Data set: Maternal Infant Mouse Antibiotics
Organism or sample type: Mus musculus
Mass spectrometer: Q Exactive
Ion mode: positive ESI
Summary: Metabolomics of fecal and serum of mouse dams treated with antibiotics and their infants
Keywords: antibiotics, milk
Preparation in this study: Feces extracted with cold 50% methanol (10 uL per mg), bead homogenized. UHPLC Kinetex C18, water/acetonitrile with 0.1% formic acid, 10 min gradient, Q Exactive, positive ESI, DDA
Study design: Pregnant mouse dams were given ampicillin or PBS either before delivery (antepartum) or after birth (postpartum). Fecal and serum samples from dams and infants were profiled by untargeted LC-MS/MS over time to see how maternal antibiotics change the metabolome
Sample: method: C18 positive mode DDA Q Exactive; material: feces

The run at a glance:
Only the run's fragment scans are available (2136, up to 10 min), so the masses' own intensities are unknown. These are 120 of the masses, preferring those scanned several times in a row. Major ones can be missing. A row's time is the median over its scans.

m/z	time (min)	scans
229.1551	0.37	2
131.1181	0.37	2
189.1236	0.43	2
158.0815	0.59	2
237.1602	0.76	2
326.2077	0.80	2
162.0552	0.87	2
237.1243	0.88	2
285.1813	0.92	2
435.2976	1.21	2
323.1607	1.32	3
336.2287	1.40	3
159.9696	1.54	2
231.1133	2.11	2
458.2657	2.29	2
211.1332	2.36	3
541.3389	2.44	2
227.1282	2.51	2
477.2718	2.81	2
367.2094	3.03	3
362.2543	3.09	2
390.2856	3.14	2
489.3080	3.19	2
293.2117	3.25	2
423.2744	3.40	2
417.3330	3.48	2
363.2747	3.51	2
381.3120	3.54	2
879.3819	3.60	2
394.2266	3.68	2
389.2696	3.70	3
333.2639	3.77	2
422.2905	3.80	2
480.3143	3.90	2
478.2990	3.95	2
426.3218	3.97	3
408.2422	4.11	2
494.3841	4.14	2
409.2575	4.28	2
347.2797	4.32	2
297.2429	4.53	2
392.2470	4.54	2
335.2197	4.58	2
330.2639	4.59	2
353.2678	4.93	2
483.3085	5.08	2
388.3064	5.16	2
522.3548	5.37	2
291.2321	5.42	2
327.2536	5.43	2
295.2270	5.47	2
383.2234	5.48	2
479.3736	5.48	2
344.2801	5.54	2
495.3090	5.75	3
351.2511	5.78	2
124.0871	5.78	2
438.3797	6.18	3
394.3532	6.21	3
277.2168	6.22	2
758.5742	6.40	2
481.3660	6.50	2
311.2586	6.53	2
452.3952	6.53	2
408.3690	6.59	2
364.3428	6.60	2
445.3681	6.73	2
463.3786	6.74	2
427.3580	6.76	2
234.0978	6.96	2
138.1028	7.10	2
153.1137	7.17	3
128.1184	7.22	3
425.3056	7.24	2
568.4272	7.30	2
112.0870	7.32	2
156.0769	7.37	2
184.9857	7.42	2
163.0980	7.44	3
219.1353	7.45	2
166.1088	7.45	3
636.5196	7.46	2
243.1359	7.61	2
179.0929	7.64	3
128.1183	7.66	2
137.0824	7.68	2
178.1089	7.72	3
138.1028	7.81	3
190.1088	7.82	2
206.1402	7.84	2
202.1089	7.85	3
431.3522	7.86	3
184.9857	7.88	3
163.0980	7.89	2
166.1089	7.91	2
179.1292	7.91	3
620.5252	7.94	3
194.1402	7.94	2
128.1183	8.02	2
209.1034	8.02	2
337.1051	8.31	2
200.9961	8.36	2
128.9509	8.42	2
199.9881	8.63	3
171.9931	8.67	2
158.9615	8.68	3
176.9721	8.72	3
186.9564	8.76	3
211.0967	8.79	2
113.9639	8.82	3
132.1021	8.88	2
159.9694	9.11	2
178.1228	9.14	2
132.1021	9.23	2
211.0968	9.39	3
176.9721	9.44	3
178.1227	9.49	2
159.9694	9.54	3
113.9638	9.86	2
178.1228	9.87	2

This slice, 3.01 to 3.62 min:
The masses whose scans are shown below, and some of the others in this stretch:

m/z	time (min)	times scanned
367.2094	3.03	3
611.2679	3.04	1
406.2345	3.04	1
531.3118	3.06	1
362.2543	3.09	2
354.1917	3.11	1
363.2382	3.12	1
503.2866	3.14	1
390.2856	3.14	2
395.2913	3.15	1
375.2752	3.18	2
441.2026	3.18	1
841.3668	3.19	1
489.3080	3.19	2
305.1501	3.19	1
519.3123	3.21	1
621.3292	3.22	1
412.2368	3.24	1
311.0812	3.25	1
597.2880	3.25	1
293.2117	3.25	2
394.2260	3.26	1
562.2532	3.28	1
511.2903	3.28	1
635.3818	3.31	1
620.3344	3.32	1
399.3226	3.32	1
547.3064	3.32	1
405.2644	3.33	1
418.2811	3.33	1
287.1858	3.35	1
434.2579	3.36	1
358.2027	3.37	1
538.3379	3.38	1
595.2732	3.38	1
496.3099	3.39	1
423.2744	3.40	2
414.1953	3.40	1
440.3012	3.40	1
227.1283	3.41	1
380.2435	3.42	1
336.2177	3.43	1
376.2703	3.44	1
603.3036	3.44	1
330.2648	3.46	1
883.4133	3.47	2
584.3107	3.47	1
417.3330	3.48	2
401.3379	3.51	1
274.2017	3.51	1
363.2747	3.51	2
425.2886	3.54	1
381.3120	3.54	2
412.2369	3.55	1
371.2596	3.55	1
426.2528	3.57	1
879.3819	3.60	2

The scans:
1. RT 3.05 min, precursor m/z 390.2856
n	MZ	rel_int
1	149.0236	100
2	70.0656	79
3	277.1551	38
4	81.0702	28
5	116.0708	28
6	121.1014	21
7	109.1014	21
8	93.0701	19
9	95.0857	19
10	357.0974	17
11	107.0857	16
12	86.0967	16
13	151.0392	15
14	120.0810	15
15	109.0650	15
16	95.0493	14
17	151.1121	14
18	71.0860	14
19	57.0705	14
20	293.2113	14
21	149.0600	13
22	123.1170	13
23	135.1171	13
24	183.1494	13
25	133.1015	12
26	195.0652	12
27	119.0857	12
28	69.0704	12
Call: Best ion formula, uncertain: C20H40NO6+. Estimated probability 0.78.
Assigned peaks:
57.0705: C4H9+
69.0704: C5H9+
71.0860: C5H11+
81.0702: C6H9+
93.0701: C7H9+
95.0493: C6H7O+
95.0857: C7H11+
107.0857: C8H11+
109.0650: C7H9O+
109.1014: C8H13+
119.0857: C9H11+
123.1170: C9H15+
133.1015: C10H13+
135.1171: C10H15+
149.0236: C8H5O3+
149.0600: C9H9O2+
151.0392: C8H7O3+
151.1121: C10H15O+
195.0652: C10H11O4+
293.2113: C18H29O3+

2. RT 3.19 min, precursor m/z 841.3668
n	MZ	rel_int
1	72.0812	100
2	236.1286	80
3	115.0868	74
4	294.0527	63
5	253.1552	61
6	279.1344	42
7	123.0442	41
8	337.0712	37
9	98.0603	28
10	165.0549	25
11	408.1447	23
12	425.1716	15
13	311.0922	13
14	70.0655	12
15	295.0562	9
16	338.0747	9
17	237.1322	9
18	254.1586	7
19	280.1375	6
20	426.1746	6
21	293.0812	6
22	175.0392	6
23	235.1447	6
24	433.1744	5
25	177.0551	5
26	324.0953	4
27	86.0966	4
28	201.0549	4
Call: Low-mass fragments fit 123.0442 C7H7O2+, 115.0868 C5H11N2O+, 98.0603 C5H8NO+, 72.0812 C4H10N+, 70.0655 C4H8N+.

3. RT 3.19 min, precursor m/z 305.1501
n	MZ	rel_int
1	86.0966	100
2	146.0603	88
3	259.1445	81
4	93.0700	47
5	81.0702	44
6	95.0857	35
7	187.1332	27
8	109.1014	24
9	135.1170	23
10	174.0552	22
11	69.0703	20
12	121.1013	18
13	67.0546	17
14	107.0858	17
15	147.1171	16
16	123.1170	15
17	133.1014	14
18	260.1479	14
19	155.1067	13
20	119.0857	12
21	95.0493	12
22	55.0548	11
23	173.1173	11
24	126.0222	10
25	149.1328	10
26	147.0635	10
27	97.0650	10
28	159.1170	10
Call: Likely formula C16H20N2O4 ([M+H]+, ion C16H21N2O4+). Estimated probability 0.94. Likely class: Carboxylic acids and derivatives.
Possible structures for C16H20N2O4 [M+H]+ (probability):
CCC(C)C(NC(=O)CC1C(=O)Nc2ccccc21)C(=O)O (in silico), p=12%
other, p=88%
Assigned peaks:
55.0548: C4H7+
67.0546: C5H7+
69.0703: C5H9+
81.0702: C6H9+
86.0966: C5H12N+
93.0700: C7H9+
95.0493: C6H7O+
95.0857: C7H11+
97.0650: C6H9O+
107.0858: C8H11+
109.1014: C8H13+
119.0857: C9H11+
123.1170: C9H15+
133.1014: C10H13+
135.1170: C10H15+
146.0603: C9H8NO+
147.1171: C11H15+
149.1328: C11H17+
155.1067: C9H15O2+
159.1170: C12H15+
173.1173: C9H17O3+
174.0552: C10H8NO2+
259.1445: C15H19N2O2+

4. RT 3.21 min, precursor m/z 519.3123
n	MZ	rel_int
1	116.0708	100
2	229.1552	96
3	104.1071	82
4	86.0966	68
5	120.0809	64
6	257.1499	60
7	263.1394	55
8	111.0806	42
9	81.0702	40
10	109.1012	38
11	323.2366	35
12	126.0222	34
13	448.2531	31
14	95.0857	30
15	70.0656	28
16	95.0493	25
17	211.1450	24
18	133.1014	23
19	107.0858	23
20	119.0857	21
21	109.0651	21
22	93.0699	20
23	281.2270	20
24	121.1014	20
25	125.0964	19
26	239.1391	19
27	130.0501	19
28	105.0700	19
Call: Likely CC(CC(=O)NCCS(=O)(=O)O)C1CCC2C3C(O)CC4CC(O)CCC4(C)C3CC(O)C12C or a close isomer (C25H43NO7S, [M+NH4]+). Estimated probability 0.80. Likely class: Steroids and steroid derivatives. A better scan would help confirm this.
Possible structures for C25H43NO7S [M+NH4]+ (probability):
CC(CC(=O)NCCS(=O)(=O)O)C1CCC2C3C(O)CC4CC(O)CCC4(C)C3CC(O)C12C, p=39%
CC12CCC(O)CC1CC(O)C1C2CC(O)C2(C)C(CCCC(=O)NCCS(=O)(=O)O)CCC12, p=5%
other, p=56%
Assigned peaks:
70.0656: C4H8N+
81.0702: C6H9+
86.0966: C5H12N+
93.0699: C7H9+
95.0493: C6H7O+
95.0857: C7H11+
104.1071: C5H14NO+
105.0700: C8H9+
107.0858: C8H11+
109.0651: C7H9O+
109.1012: C8H13+
111.0806: C7H11O+
116.0708: C5H10NO2+
119.0857: C9H11+
120.0809: C8H10N+
125.0964: C8H13O+
126.0222: C2H8NO3S+
130.0501: C5H8NO3+
133.1014: C10H13+
211.1450: C11H19N2O2+
229.1552: C11H21N2O3+
239.1391: C12H19N2O3+
257.1499: C12H21N2O4+
263.1394: C14H19N2O3+
281.2270: C21H29+
448.2531: C25H38NO4S+

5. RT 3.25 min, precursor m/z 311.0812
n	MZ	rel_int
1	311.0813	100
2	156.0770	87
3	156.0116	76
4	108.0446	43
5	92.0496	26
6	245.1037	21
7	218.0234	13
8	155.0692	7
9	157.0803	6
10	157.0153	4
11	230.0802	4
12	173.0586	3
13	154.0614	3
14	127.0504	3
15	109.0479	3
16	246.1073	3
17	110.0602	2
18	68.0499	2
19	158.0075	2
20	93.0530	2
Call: C12H14N4O4S, seen as [M+H]+. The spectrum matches Sulfadimethoxine, COc1cc(NS(=O)(=O)c2ccc(N)cc2)nc(OC)n1 (MSI level 2). Could also be Sulfadoxine (COc1ncnc(NS(=O)(=O)c2ccc(N)cc2)c1OC). (Benzenoids / Benzene and substituted derivatives).
Assigned peaks:
92.0496: C6H6N+
108.0446: C6H6NO+
110.0602: C6H8NO+
127.0504: C5H7N2O2+
154.0614: C6H8N3O2+
156.0116: C6H6NO2S+
156.0770: C6H10N3O2+
218.0234: C6H8N3O4S+
245.1037: C12H13N4O2+
311.0813: C12H15N4O4S+ (precursor)

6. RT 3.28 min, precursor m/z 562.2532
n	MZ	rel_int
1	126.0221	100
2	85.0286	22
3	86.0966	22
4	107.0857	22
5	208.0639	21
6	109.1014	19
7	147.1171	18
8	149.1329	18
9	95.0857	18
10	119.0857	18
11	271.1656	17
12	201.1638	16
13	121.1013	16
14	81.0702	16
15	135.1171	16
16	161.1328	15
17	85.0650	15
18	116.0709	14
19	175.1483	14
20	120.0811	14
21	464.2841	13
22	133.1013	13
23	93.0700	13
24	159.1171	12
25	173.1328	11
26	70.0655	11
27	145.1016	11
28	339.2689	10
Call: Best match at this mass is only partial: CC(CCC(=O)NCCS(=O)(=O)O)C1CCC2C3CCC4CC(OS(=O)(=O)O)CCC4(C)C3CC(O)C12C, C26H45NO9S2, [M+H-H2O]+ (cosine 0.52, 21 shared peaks). Candidate ion formulas, none certain: C22H44NO13S+ 0.12. Low-mass fragments fit 173.1328 C13H17+, 161.1328 C12H17+, 159.1171 C12H15+, 149.1329 C11H17+, 147.1171 C11H15+, 145.1016 C11H13+, 135.1171 C10H15+, 133.1013 C10H13+, 120.0811 C8H10N+, 119.0857 C9H11+, 116.0709 C5H10NO2+, 109.1014 C8H13+, 107.0857 C8H11+, 95.0857 C7H11+, 93.0700 C7H9+, 86.0966 C5H12N+, 85.0650 C5H9O+, 85.0286 C4H5O2+, 81.0702 C6H9+, 70.0655 C4H8N+. Often a marker: 86.0966 (leucine or isoleucine immonium); isomers are possible.

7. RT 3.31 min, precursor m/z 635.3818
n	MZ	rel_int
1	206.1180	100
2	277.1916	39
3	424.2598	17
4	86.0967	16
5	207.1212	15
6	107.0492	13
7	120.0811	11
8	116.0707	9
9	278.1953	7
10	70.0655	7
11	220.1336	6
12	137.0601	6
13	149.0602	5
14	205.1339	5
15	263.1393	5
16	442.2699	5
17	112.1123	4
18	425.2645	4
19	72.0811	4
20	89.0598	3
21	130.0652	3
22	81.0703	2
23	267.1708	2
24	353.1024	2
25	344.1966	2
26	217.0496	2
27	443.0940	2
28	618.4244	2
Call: Low-mass fragments fit 137.0601 C8H9O2+, 120.0811 C8H10N+, 116.0707 C5H10NO2+, 107.0492 C7H7O+, 86.0967 C5H12N+, 70.0655 C4H8N+. Often a marker: 86.0967 (leucine or isoleucine immonium); isomers are possible.

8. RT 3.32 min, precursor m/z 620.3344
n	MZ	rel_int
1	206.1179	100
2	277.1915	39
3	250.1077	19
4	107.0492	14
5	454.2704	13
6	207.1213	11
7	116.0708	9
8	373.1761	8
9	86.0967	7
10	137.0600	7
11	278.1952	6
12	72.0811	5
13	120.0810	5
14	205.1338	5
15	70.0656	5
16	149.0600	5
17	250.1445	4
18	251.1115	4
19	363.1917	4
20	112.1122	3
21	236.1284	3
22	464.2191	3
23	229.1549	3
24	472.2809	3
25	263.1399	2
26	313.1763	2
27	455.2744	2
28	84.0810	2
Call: Best ion formula, uncertain: C35H46N3O7+. A better scan would help confirm this. Estimated probability 0.71.
Assigned peaks:
70.0656: C4H8N+
72.0811: C4H10N+
86.0967: C5H12N+
107.0492: C7H7O+
116.0708: C5H10NO2+
120.0810: C8H10N+
137.0600: C8H9O2+
149.0600: C9H9O2+
205.1338: C12H17N2O+
206.1179: C12H16NO2+
250.1077: C13H16NO4+
250.1445: C14H20NO3+
277.1915: C16H25N2O2+
373.1761: C20H25N2O5+
454.2704: C26H36N3O4+

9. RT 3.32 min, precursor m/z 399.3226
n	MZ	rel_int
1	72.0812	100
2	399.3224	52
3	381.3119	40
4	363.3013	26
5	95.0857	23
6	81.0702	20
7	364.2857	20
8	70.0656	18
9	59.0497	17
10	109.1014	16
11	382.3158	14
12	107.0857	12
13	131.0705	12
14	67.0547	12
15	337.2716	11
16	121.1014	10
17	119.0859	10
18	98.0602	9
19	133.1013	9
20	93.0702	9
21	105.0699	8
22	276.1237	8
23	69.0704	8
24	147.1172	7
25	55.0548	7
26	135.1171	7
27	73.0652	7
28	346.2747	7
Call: Ion formula C22H43N2O4+; adduct and structure open. Estimated probability 0.92.
Assigned peaks:
55.0548: C4H7+
59.0497: C3H7O+
67.0547: C5H7+
69.0704: C5H9+
70.0656: C4H8N+
72.0812: C4H10N+
73.0652: C4H9O+
81.0702: C6H9+
93.0702: C7H9+
95.0857: C7H11+
98.0602: C5H8NO+
105.0699: C8H9+
107.0857: C8H11+
109.1014: C8H13+
119.0859: C9H11+
131.0705: C6H11O3+
133.1013: C10H13+
135.1171: C10H15+
147.1172: C11H15+
346.2747: C22H36NO2+
363.3013: C22H39N2O2+
364.2857: C22H38NO3+
381.3119: C22H41N2O3+
399.3224: C22H43N2O4+ (precursor)

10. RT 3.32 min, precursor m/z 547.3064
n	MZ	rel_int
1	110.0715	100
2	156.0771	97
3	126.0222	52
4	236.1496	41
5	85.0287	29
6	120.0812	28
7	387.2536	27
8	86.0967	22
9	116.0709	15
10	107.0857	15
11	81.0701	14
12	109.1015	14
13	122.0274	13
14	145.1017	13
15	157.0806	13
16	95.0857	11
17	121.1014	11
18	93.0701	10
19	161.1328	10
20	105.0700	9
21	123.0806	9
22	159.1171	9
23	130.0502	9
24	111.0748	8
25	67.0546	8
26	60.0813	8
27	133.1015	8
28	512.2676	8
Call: Likely formula C26H43NO8S ([M+NH4]+, ion C26H47N2O8S+). A better scan would help confirm this. Estimated probability 0.77.
Assigned peaks:
60.0813: C3H10N+
67.0546: C5H7+
81.0701: C6H9+
85.0287: C4H5O2+
86.0967: C5H12N+
93.0701: C7H9+
95.0857: C7H11+
105.0700: C8H9+
107.0857: C8H11+
109.1015: C8H13+
116.0709: C5H10NO2+
120.0812: C8H10N+
122.0274: C3H8NO2S+
123.0806: C8H11O+
126.0222: C2H8NO3S+
130.0502: C5H8NO3+
133.1015: C10H13+
145.1017: C11H13+
159.1171: C12H15+
161.1328: C12H17+
236.1496: C10H22NO5+
387.2536: C24H35O4+
512.2676: C26H42NO7S+

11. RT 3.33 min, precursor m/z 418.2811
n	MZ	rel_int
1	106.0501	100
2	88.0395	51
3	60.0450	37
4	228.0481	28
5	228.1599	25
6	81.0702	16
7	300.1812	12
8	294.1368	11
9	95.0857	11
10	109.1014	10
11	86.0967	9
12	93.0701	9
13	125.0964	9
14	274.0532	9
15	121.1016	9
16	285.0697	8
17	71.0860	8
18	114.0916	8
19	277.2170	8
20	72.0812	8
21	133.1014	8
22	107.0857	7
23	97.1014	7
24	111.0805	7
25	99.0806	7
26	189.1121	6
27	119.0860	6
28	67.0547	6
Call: Likely formula C21H39NO7 ([M+H]+, ion C21H40NO7+). Estimated probability 0.95.
Assigned peaks:
60.0450: C2H6NO+
67.0547: C5H7+
71.0860: C5H11+
72.0812: C4H10N+
81.0702: C6H9+
86.0967: C5H12N+
88.0395: C3H6NO2+
93.0701: C7H9+
95.0857: C7H11+
97.1014: C7H13+
99.0806: C6H11O+
106.0501: C3H8NO3+
107.0857: C8H11+
109.1014: C8H13+
111.0805: C7H11O+
114.0916: C6H12NO+
119.0860: C9H11+
125.0964: C8H13O+
133.1014: C10H13+
189.1121: C9H17O4+
228.1599: C12H22NO3+
277.2170: C18H29O2+
300.1812: C15H26NO5+

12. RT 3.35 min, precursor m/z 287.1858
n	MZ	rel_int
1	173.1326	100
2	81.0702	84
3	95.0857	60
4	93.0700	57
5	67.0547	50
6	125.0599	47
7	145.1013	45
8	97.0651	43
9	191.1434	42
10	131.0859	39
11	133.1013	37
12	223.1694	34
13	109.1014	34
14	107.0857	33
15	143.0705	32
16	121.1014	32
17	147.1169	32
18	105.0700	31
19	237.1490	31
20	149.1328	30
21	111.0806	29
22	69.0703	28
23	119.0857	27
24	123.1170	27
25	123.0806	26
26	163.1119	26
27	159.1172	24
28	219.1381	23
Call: Likely formula C15H26O5 ([M+H]+, ion C15H27O5+). Estimated probability 0.92.
Assigned peaks:
67.0547: C5H7+
69.0703: C5H9+
81.0702: C6H9+
93.0700: C7H9+
95.0857: C7H11+
97.0651: C6H9O+
105.0700: C8H9+
107.0857: C8H11+
109.1014: C8H13+
111.0806: C7H11O+
119.0857: C9H11+
123.0806: C8H11O+
123.1170: C9H15+
125.0599: C7H9O2+
131.0859: C10H11+
133.1013: C10H13+
143.0705: C7H11O3+
145.1013: C11H13+
147.1169: C11H15+
149.1328: C11H17+
159.1172: C12H15+
173.1326: C13H17+
191.1434: C13H19O+
219.1381: C14H19O2+
223.1694: C14H23O2+
237.1490: C14H21O3+

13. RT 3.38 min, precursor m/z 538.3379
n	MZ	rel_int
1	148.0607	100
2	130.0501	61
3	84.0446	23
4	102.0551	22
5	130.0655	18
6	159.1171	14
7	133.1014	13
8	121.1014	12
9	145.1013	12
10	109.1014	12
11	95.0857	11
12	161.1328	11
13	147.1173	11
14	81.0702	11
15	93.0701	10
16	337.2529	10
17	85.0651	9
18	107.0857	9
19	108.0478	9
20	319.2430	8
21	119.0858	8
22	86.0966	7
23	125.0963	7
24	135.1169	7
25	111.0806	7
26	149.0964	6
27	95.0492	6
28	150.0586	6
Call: Likely formula C29H47NO8 ([M+H]+, ion C29H48NO8+). Estimated probability 0.90. Likely class: Steroids and steroid derivatives.
Assigned peaks:
81.0702: C6H9+
84.0446: C4H6NO+
85.0651: C5H9O+
86.0966: C5H12N+
93.0701: C7H9+
95.0492: C6H7O+
95.0857: C7H11+
102.0551: C4H8NO2+
107.0857: C8H11+
109.1014: C8H13+
111.0806: C7H11O+
119.0858: C9H11+
125.0963: C8H13O+
130.0501: C5H8NO3+
130.0655: C9H8N+
133.1014: C10H13+
135.1169: C10H15+
145.1013: C11H13+
147.1173: C11H15+
148.0607: C5H10NO4+
149.0964: C10H13O+
159.1171: C12H15+
161.1328: C12H17+

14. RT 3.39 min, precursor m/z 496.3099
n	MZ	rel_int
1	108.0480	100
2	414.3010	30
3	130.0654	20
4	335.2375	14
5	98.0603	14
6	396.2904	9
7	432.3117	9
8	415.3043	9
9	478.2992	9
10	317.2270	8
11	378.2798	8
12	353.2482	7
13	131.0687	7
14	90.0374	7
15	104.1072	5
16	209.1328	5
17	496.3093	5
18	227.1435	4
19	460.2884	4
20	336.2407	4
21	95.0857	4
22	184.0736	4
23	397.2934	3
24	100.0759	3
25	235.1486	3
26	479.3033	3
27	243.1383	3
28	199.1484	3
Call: Ion formula C27H46NO5S+; adduct and structure open. Estimated probability 0.99. Likely class: Steroids and steroid derivatives.
Assigned peaks:
90.0374: C3H8NS+
98.0603: C5H8NO+
104.1072: C5H14NO+
108.0480: C3H10NOS+
130.0654: C9H8N+
209.1328: C16H17+
227.1435: C16H19O+
317.2270: C24H29+
335.2375: C24H31O+
353.2482: C24H33O2+
378.2798: C26H36NO+
396.2904: C26H38NO2+
414.3010: C26H40NO3+
432.3117: C26H42NO4+
478.2992: C27H44NO4S+
496.3093: C27H46NO5S+ (precursor)

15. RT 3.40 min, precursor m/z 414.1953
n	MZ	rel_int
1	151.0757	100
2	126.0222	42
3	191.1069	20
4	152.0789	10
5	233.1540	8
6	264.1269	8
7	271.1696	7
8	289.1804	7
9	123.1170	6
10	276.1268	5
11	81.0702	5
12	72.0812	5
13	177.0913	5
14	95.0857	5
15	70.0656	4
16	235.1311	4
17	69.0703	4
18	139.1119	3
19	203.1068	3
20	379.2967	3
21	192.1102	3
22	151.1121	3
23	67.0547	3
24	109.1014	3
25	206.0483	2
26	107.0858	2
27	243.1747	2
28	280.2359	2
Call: Likely formula C20H31NO6S ([M+H]+, ion C20H32NO6S+). Estimated probability 0.97. Likely class: Benzopyrans.
Possible structures for C20H31NO6S [M+H]+ (probability):
Cc1c(O)cc2c(c1C)OC(C)(CCCC(C)C(=O)NCCS(=O)(=O)O)CC2 (in silico), p=21%
other, p=79%
Assigned peaks:
70.0656: C4H8N+
72.0812: C4H10N+
81.0702: C6H9+
95.0857: C7H11+
123.1170: C9H15+
126.0222: C2H8NO3S+
151.0757: C9H11O2+
177.0913: C11H13O2+
191.1069: C12H15O2+
233.1540: C15H21O2+
264.1269: C11H22NO4S+
271.1696: C18H23O2+
276.1268: C12H22NO4S+
289.1804: C18H25O3+

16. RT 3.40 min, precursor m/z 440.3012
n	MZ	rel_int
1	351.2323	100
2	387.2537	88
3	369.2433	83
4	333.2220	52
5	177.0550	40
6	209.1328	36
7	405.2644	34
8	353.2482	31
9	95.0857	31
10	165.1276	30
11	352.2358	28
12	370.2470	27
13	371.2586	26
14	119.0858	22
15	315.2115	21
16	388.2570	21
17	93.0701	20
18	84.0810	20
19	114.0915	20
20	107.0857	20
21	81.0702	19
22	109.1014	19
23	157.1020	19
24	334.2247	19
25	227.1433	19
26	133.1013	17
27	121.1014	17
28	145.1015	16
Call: Ion formula C24H42NO6+; adduct and structure open. Estimated probability 0.98. Likely class: Steroids and steroid derivatives.
Assigned peaks:
81.0702: C6H9+
93.0701: C7H9+
95.0857: C7H11+
107.0857: C8H11+
109.1014: C8H13+
119.0858: C9H11+
133.1013: C10H13+
145.1015: C11H13+
157.1020: C12H13+
165.1276: C11H17O+
177.0550: C10H9O3+
209.1328: C16H17+
227.1433: C16H19O+
351.2323: C24H31O2+
369.2433: C24H33O3+
387.2537: C24H35O4+
405.2644: C24H37O5+

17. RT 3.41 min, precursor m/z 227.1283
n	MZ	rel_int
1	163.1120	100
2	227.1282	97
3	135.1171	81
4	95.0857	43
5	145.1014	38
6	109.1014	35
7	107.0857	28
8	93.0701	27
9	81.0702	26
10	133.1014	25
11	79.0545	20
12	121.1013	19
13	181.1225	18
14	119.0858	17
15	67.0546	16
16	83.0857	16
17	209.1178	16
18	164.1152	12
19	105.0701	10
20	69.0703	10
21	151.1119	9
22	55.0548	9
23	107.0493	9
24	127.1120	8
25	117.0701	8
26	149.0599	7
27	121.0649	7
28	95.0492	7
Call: Likely formula C12H18O4 ([M+H]+, ion C12H19O4+). Estimated probability 0.91.
Assigned peaks:
55.0548: C4H7+
67.0546: C5H7+
69.0703: C5H9+
79.0545: C6H7+
81.0702: C6H9+
83.0857: C6H11+
93.0701: C7H9+
95.0492: C6H7O+
95.0857: C7H11+
105.0701: C8H9+
107.0493: C7H7O+
107.0857: C8H11+
109.1014: C8H13+
117.0701: C9H9+
119.0858: C9H11+
121.0649: C8H9O+
127.1120: C8H15O+
133.1014: C10H13+
135.1171: C10H15+
145.1014: C11H13+
149.0599: C9H9O2+
151.1119: C10H15O+
163.1120: C11H15O+
181.1225: C11H17O2+
209.1178: C12H17O3+
227.1282: C12H19O4+ (precursor)

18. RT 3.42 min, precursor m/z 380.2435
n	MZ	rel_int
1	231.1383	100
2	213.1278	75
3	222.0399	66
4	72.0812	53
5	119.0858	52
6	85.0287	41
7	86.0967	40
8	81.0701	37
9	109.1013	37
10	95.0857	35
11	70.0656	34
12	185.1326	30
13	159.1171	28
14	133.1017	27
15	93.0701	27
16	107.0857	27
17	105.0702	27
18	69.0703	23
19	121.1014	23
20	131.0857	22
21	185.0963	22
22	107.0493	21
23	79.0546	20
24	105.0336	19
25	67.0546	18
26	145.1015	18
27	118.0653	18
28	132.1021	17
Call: Likely formula C21H33NO5 ([M+H]+, ion C21H34NO5+). Estimated probability 0.88.
Assigned peaks:
67.0546: C5H7+
69.0703: C5H9+
70.0656: C4H8N+
72.0812: C4H10N+
79.0546: C6H7+
81.0701: C6H9+
85.0287: C4H5O2+
86.0967: C5H12N+
93.0701: C7H9+
95.0857: C7H11+
105.0336: C7H5O+
105.0702: C8H9+
107.0493: C7H7O+
107.0857: C8H11+
109.1013: C8H13+
118.0653: C8H8N+
119.0858: C9H11+
131.0857: C10H11+
132.1021: C6H14NO2+
133.1017: C10H13+
145.1015: C11H13+
159.1171: C12H15+
185.0963: C13H13O+
185.1326: C14H17+
231.1383: C15H19O2+

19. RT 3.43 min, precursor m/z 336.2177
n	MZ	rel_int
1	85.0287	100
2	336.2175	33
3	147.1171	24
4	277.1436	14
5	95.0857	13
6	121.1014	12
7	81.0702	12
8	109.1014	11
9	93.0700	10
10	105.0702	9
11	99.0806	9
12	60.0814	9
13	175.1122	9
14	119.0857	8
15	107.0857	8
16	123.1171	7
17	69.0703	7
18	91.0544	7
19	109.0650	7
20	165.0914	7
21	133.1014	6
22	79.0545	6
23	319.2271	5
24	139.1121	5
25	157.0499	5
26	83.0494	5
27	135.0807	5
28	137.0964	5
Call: Ion formula C19H30NO4+; adduct and structure open. Estimated probability 0.98.
Assigned peaks:
60.0814: C3H10N+
69.0703: C5H9+
79.0545: C6H7+
81.0702: C6H9+
83.0494: C5H7O+
85.0287: C4H5O2+
91.0544: C7H7+
93.0700: C7H9+
95.0857: C7H11+
99.0806: C6H11O+
105.0702: C8H9+
107.0857: C8H11+
109.0650: C7H9O+
109.1014: C8H13+
119.0857: C9H11+
123.1171: C9H15+
133.1014: C10H13+
135.0807: C9H11O+
137.0964: C9H13O+
139.1121: C9H15O+
147.1171: C11H15+
157.0499: C7H9O4+
165.0914: C10H13O2+
175.1122: C12H15O+
277.1436: C16H21O4+
336.2175: C19H30NO4+ (precursor)

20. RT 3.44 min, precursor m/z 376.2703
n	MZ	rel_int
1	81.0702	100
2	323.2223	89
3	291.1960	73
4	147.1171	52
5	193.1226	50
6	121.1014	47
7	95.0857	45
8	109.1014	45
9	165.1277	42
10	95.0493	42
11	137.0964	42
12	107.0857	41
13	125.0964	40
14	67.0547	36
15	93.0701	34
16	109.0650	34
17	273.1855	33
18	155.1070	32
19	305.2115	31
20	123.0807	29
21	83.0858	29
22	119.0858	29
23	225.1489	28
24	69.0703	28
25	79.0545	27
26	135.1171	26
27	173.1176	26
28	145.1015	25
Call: Ion formula C19H38NO6+; adduct and structure open. Estimated probability 1.00.
Assigned peaks:
67.0547: C5H7+
69.0703: C5H9+
79.0545: C6H7+
81.0702: C6H9+
83.0858: C6H11+
93.0701: C7H9+
95.0493: C6H7O+
95.0857: C7H11+
107.0857: C8H11+
109.0650: C7H9O+
109.1014: C8H13+
119.0858: C9H11+
123.0807: C8H11O+
125.0964: C8H13O+
135.1171: C10H15+
137.0964: C9H13O+
145.1015: C11H13+
147.1171: C11H15+
155.1070: C9H15O2+
165.1277: C11H17O+
173.1176: C9H17O3+
193.1226: C12H17O2+
273.1855: C18H25O2+
291.1960: C18H27O3+
305.2115: C19H29O3+
323.2223: C19H31O4+

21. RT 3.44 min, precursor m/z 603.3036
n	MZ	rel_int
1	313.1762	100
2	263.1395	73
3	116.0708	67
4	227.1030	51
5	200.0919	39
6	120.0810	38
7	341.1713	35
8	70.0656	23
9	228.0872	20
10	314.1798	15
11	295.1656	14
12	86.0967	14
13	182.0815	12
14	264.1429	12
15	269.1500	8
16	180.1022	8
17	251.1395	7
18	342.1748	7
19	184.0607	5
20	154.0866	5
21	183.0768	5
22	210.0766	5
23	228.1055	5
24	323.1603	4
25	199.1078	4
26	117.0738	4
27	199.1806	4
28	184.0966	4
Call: Likely formula C30H42N4O9 ([M+H]+, ion C30H43N4O9+). Estimated probability 0.94.
Assigned peaks:
70.0656: C4H8N+
86.0967: C5H12N+
116.0708: C5H10NO2+
120.0810: C8H10N+
154.0866: C8H12NO2+
180.1022: C10H14NO2+
182.0815: C9H12NO3+
183.0768: C8H11N2O3+
184.0607: C8H10NO4+
199.1078: C9H15N2O3+
200.0919: C9H14NO4+
210.0766: C10H12NO4+
227.1030: C10H15N2O4+
228.0872: C10H14NO5+
251.1395: C13H19N2O3+
263.1395: C14H19N2O3+
269.1500: C13H21N2O4+
295.1656: C15H23N2O4+
313.1762: C15H25N2O5+
323.1603: C16H23N2O5+
341.1713: C16H25N2O6+

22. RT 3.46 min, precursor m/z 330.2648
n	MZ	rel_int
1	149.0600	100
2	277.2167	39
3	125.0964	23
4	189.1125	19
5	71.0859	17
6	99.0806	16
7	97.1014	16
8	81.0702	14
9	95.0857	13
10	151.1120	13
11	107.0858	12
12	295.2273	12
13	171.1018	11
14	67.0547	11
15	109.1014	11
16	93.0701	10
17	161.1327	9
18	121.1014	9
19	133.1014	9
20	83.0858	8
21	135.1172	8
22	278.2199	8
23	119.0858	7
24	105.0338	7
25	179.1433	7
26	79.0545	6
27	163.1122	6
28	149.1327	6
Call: Ion formula C18H36NO4+; adduct and structure open. Estimated probability 0.99.
Assigned peaks:
67.0547: C5H7+
71.0859: C5H11+
79.0545: C6H7+
81.0702: C6H9+
83.0858: C6H11+
93.0701: C7H9+
95.0857: C7H11+
97.1014: C7H13+
99.0806: C6H11O+
105.0338: C7H5O+
107.0858: C8H11+
109.1014: C8H13+
119.0858: C9H11+
125.0964: C8H13O+
133.1014: C10H13+
135.1172: C10H15+
149.0600: C9H9O2+
149.1327: C11H17+
151.1120: C10H15O+
161.1327: C12H17+
163.1122: C11H15O+
171.1018: C9H15O3+
179.1433: C12H19O+
189.1125: C9H17O4+
277.2167: C18H29O2+
295.2273: C18H31O3+

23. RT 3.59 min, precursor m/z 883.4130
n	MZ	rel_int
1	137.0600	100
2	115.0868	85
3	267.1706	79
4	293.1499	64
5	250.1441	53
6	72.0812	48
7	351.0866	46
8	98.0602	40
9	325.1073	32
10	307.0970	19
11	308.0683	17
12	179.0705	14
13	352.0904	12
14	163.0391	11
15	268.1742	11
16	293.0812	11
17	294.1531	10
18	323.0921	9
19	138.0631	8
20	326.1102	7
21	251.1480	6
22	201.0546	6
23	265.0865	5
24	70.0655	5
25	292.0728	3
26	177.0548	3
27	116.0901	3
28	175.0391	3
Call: Low-mass fragments fit 137.0600 C8H9O2+, 115.0868 C5H11N2O+, 98.0602 C5H8NO+, 72.0812 C4H10N+.

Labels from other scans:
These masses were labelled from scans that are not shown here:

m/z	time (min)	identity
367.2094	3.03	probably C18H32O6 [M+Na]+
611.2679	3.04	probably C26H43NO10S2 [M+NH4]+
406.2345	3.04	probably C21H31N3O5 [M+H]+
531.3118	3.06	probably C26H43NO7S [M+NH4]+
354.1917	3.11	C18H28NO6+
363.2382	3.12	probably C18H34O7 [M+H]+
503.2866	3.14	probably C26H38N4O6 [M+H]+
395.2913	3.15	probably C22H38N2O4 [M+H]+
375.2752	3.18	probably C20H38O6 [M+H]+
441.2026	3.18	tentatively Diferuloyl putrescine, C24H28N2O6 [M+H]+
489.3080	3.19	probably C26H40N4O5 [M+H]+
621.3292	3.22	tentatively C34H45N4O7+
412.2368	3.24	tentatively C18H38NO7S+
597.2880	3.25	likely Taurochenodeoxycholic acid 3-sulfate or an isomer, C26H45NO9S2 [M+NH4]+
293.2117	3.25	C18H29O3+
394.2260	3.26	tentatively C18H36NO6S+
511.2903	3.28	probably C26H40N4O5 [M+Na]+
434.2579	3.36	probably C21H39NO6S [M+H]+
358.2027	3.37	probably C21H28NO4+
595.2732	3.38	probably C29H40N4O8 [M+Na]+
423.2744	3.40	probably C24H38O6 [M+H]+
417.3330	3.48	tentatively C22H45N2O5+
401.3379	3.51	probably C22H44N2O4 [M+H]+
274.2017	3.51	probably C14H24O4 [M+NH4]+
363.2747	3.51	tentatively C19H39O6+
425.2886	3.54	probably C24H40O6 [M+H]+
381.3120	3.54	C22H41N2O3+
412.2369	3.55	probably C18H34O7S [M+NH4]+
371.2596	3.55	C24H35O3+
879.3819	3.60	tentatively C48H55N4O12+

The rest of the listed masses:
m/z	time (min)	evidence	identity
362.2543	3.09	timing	probably [M+NH4]+ of the molecule that gives 367.2094 (C18H32O6)
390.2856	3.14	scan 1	tentatively C20H40NO6+
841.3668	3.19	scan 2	unknown
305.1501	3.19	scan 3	probably C16H20N2O4 [M+H]+
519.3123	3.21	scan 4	likely CC(CC(=O)NCCS(=O)(=O)O)C1CCC2C3C(O)CC4CC(O)CCC4(C)C3CC(O)C12C or an isomer, C25H43NO7S [M+NH4]+
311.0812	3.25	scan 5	putatively Sulfadimethoxine or an isomer, C12H14N4O4S [M+H]+, often an added standard
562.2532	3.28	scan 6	unknown
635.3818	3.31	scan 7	unknown
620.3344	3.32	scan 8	tentatively C35H46N3O7+
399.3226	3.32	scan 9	C22H43N2O4+
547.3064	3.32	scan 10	probably C26H43NO8S [M+NH4]+
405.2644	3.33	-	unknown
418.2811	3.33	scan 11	probably C21H39NO7 [M+H]+
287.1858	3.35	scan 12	probably C15H26O5 [M+H]+
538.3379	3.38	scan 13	probably C29H47NO8 [M+H]+
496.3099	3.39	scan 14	C27H46NO5S+
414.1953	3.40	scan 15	probably C20H31NO6S [M+H]+
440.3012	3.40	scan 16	C24H42NO6+
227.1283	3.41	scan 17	probably C12H18O4 [M+H]+
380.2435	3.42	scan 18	probably C21H33NO5 [M+H]+
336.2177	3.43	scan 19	C19H30NO4+
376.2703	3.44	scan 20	C19H38NO6+
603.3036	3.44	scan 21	probably C30H42N4O9 [M+H]+
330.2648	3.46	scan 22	C18H36NO4+
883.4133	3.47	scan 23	unknown
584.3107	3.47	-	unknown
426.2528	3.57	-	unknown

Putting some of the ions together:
- At 3.03 min, 2 masses probably come from one molecule, C18H32O6: 367.2094 [M+Na]+ and 362.2543 [M+NH4]+.